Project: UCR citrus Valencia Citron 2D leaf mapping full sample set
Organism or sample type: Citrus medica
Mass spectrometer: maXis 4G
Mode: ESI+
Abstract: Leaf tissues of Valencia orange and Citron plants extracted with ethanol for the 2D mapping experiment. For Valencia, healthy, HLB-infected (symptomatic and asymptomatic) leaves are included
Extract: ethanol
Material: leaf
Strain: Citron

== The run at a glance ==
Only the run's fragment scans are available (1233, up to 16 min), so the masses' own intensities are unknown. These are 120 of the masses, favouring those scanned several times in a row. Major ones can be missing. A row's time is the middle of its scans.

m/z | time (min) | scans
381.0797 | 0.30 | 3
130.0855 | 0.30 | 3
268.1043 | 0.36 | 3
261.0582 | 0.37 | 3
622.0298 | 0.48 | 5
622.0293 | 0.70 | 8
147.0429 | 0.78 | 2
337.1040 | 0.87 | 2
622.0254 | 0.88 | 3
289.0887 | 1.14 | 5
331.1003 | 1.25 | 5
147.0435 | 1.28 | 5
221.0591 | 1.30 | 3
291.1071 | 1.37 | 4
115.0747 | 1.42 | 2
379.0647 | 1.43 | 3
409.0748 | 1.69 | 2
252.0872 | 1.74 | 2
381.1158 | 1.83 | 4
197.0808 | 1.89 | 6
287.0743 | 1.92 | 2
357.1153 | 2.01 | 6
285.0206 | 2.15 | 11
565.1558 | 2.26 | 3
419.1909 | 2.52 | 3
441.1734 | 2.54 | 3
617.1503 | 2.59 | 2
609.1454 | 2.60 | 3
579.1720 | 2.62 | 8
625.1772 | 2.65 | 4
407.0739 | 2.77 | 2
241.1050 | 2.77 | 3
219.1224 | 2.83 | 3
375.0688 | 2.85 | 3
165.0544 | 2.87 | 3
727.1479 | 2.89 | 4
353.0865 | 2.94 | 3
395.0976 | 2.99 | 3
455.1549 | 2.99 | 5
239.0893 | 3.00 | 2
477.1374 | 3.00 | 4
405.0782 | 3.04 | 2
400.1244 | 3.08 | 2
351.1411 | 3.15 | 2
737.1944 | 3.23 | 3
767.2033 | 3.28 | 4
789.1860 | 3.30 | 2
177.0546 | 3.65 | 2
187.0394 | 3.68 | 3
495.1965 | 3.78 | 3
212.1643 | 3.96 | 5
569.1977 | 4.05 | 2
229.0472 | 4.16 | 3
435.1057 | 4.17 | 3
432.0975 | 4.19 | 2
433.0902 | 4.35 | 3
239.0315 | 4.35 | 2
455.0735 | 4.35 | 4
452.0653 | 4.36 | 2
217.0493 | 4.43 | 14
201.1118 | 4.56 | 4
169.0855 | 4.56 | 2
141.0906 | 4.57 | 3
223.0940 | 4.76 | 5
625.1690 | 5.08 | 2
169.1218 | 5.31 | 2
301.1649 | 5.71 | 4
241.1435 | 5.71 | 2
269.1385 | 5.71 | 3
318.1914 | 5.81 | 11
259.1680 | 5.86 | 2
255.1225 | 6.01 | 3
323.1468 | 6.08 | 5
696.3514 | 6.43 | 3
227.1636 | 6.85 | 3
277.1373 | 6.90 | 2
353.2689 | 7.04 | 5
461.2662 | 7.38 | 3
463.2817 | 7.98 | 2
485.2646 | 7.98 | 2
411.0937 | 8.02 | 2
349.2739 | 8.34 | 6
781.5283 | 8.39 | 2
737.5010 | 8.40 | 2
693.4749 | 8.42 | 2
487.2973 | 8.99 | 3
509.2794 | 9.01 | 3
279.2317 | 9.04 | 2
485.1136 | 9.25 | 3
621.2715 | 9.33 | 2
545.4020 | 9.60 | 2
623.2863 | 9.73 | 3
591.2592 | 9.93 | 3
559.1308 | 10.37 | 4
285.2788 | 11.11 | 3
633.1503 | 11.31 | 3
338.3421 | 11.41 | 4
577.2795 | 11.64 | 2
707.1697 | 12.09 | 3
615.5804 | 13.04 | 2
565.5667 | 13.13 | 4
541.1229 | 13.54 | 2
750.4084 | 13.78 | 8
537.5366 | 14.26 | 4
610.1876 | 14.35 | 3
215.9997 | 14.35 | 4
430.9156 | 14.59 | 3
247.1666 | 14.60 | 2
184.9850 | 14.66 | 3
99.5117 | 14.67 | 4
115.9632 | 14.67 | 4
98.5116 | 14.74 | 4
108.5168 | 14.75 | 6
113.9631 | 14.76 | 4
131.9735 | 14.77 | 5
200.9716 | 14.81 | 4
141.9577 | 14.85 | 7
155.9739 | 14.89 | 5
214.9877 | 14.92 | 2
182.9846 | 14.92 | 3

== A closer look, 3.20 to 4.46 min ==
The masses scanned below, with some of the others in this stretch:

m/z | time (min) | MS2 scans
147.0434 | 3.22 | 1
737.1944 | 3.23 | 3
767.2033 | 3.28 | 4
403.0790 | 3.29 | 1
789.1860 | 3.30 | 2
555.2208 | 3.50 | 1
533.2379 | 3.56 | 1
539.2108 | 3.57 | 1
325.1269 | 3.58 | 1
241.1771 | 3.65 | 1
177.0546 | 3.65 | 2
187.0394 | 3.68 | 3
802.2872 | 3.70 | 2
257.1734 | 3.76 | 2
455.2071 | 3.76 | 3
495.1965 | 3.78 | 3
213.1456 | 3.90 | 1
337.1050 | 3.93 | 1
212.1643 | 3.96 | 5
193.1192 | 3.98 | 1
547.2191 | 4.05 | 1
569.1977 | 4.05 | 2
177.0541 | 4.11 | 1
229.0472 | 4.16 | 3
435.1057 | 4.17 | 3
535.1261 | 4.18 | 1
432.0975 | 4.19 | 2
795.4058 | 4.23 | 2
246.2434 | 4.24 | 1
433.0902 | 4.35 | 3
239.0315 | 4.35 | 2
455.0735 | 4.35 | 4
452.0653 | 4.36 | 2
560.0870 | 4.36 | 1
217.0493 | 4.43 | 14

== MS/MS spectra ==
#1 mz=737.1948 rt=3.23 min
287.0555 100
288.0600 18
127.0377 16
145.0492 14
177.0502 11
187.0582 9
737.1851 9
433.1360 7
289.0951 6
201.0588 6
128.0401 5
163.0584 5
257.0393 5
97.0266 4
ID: C33H37O19+; most likely C33H36O19 as [M+H]+. No structure assigned. A better scan would help confirm this.
Peaks: 127.0377 = C6H7O3+; 145.0492 = C6H9O4+; 163.0584 = C6H11O5+; 187.0582 = C8H11O5+; 201.0588 = C5H13O8+; 287.0555 = C15H11O6+; 433.1360 = C18H25O12+; 737.1851 = precursor

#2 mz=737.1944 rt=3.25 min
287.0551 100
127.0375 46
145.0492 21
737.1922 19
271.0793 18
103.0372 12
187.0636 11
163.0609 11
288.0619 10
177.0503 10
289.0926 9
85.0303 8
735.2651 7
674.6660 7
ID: Best ion formula, uncertain: C33H37O19+.
Peaks: 127.0375 = C6H7O3+; 145.0492 = C6H9O4+; 163.0609 = C6H11O5+; 271.0793 = C12H15O7+; 287.0551 = C15H11O6+; 289.0926 = C12H17O8+; 737.1922 = precursor

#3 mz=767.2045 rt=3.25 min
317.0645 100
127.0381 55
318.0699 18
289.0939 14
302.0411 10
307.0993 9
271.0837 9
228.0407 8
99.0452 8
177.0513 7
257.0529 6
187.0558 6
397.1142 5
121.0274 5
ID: Best ion formula, uncertain: C34H39O20+.
Peaks: 99.0452 = C5H7O2+; 121.0274 = C7H5O2+; 127.0381 = C6H7O3+; 307.0993 = C12H19O9+; 317.0645 = C16H13O7+

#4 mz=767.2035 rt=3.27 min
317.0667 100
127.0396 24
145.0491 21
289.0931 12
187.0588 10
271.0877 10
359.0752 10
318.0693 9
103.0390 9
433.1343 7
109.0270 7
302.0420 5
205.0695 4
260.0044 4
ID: C34H39O20+; most likely C34H38O20 as [M+H]+. No structure assigned.
Peaks: 103.0390 = C4H7O3+; 109.0270 = C6H5O2+; 127.0396 = C6H7O3+; 145.0491 = C6H9O4+; 187.0588 = C8H11O5+; 205.0695 = C8H13O6+; 289.0931 = C12H17O8+; 317.0667 = C16H13O7+; 359.0752 = C18H15O8+; 433.1343 = C18H25O12+
Candidates for C34H38O20 [M+H]+, with the chance of each: COc1cc(-c2oc3cc(O)cc(O)c3c(=O)c2OC2OC(COC(=O)CC(C)(O)CC(=O)O)C(O)C(O)C2OC2OC(C)C(=O)C(O)C2O)ccc1O (in silico) (0.11); not listed (0.89)

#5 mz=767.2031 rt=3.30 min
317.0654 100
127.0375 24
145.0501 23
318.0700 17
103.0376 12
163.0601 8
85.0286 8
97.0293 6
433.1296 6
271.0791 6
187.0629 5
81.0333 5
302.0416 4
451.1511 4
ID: C34H39O20+; most likely C34H38O20 as [M+H]+. No structure assigned.
Peaks: 81.0333 = C5H5O+; 85.0286 = C4H5O2+; 97.0293 = C5H5O2+; 103.0376 = C4H7O3+; 127.0375 = C6H7O3+; 145.0501 = C6H9O4+; 163.0601 = C6H11O5+; 271.0791 = C12H15O7+; 317.0654 = C16H13O7+
Candidates for C34H38O20 [M+H]+, with the chance of each: COc1cc(-c2oc3cc(O)cc(O)c3c(=O)c2OC2OC(COC(=O)CC(C)(O)CC(=O)O)C(O)C(O)C2OC2OC(C)C(=O)C(O)C2O)ccc1O (in silico) (0.11); not listed (0.89)

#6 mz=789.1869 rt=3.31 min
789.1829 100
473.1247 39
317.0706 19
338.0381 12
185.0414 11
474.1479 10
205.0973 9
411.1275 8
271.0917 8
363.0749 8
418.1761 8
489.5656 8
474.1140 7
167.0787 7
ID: Elutes with scan 4, and together they fit one molecule, C34H38O20, as [M+H]+ there and [M+Na]+ here. That would make the ion C34H38NaO20+.
Peaks: 185.0414 = C6H10NaO5+; 271.0917 = C14H16NaO4+; 317.0706 = C9H17O12+; 789.1829 = precursor

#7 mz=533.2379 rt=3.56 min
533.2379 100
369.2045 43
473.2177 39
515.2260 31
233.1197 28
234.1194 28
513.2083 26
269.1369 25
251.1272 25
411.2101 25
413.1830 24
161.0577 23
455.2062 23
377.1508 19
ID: Best ion formula, uncertain: C28H37O10+. A better scan would help confirm this.

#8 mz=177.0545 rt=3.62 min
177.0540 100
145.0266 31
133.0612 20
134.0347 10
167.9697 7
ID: C10H9O3+; most likely C10H8O3 as [M+H]+. No structure assigned.
Peaks: 145.0266 = C9H5O2+ (loss of CH4O); 177.0540 = precursor

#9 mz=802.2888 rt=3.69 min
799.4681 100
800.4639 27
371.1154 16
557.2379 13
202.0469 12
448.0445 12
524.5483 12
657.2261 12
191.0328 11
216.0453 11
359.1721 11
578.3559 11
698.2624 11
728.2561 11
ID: Formula: undetermined. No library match.

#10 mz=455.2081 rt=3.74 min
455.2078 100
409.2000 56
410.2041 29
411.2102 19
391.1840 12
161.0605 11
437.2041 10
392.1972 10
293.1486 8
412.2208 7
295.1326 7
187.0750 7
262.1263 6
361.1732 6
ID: Best ion formula, uncertain: C26H31O7+. A better scan would help confirm this.
Peaks: 161.0605 = C10H9O2+; 187.0750 = C12H11O2+; 295.1326 = C19H19O3+; 409.2000 = C25H29O5+ (loss of CH2O2); 455.2078 = precursor

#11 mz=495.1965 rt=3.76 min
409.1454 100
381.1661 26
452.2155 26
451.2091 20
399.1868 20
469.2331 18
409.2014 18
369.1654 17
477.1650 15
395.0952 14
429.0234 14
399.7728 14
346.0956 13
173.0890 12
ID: Best ion formula, uncertain: C26H32NaO8+. A better scan would help confirm this.

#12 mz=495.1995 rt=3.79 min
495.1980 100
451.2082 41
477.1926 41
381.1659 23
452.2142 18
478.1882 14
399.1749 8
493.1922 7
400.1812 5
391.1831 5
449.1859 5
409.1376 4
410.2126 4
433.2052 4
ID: Best ion formula, uncertain: C26H32NaO8+.

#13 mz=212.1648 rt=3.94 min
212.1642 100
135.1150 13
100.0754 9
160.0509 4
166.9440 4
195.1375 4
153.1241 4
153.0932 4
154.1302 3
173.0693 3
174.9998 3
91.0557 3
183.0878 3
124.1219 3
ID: Composition C12H22NO2+; not identified further.

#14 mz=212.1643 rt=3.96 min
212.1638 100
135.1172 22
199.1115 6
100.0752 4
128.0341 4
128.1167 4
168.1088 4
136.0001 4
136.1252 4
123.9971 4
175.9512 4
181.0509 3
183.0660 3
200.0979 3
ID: Best ion formula, uncertain: C12H22NO2+.

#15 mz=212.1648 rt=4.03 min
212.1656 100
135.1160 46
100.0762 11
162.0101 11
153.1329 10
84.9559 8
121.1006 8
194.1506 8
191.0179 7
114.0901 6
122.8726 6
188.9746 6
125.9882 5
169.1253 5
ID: Composition C12H22NO2+; not identified further.

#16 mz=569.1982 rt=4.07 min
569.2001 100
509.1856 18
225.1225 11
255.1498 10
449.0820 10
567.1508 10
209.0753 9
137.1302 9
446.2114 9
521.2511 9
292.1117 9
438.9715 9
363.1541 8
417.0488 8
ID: Best ion formula, uncertain: C28H34NaO11+. This ion alone may not settle the call.

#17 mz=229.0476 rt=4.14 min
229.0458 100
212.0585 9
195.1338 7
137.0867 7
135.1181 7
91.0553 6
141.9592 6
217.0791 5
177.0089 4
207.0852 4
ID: Composition C11H10NaO4+; not identified further. This ion alone may not settle the call.

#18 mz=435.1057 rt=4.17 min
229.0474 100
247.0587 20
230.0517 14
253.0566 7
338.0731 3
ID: Composition C22H20NaO8+; not identified further.

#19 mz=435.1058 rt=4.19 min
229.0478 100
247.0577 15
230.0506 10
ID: Composition C22H20NaO8+; not identified further.

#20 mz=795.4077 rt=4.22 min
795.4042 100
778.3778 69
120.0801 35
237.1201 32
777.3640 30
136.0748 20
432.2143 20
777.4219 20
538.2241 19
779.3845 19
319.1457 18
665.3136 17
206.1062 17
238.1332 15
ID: Neutral losses: NH3 to 778.3778. Formula: undetermined. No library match.

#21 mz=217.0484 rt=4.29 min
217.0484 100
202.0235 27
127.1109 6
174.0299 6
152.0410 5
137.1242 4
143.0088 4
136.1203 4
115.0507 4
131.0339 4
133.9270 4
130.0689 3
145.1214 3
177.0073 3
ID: Best ion formula, uncertain: C12H9O4+.

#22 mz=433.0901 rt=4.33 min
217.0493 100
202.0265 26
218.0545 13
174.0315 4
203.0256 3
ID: Composition C24H17O8+; not identified further.
Peaks: 217.0493 = C12H9O4+

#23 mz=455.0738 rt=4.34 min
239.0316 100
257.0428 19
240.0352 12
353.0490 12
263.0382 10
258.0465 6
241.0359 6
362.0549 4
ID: Composition C24H16NaO8+; not identified further. Class: Coumarins and derivatives.

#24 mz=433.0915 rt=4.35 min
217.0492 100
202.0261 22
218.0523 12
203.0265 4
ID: Composition C24H17O8+; not identified further.
Peaks: 217.0492 = C12H9O4+

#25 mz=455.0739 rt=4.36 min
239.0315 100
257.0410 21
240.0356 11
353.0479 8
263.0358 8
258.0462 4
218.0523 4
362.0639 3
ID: Composition C24H16NaO8+; not identified further. Class: Coumarins and derivatives.
Peaks: 257.0410 = C12H10NaO5+

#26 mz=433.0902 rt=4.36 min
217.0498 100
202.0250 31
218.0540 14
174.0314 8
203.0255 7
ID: Composition C24H17O8+; not identified further.
Peaks: 217.0498 = C12H9O4+

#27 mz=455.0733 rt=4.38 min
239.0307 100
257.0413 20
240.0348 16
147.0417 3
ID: Composition C24H16NaO8+; not identified further. Class: Coumarins and derivatives.
Peaks: 239.0307 = C12H8NaO4+; 257.0413 = C12H10NaO5+

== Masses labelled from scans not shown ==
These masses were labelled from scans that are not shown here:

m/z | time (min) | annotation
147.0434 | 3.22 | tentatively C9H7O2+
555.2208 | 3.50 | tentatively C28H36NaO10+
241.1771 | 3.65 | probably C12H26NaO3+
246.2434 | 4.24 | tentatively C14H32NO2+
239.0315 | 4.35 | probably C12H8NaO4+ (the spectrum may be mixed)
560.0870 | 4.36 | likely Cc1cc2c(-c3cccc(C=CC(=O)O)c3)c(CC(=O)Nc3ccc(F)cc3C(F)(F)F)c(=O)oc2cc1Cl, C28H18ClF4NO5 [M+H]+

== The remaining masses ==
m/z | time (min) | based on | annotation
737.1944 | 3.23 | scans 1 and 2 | probably C33H36O19 [M+H]+
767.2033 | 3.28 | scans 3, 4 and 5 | probably C34H38O20 [M+H]+
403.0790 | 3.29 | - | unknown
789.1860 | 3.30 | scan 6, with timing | probably [M+Na]+ of the molecule that gives 767.2033 (C34H38O20)
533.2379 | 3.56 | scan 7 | tentatively C28H37O10+
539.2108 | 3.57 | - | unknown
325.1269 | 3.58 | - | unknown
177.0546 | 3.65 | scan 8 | probably C10H8O3 [M+H]+
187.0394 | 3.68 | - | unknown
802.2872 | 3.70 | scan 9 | unknown
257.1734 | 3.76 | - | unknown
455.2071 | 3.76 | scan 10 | tentatively C26H31O7+
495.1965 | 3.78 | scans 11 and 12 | tentatively C26H32NaO8+
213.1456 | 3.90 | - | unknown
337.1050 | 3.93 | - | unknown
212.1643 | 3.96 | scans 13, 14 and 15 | probably C12H22NO2+
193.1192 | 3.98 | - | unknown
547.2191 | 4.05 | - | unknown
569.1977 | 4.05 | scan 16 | tentatively C28H34NaO11+
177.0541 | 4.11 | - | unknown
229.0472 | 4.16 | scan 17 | probably C11H10NaO4+
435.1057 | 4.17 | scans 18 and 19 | C22H20NaO8+
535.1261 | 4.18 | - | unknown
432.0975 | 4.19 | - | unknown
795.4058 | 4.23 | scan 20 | unknown
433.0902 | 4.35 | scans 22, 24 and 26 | C24H17O8+
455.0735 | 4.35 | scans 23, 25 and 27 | C24H16NaO8+
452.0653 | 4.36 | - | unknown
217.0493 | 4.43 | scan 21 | tentatively C12H9O4+

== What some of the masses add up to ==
- At 3.28 min, 2 masses probably come from one molecule, C34H38O20: 767.2033 [M+H]+ and 789.1860 [M+Na]+.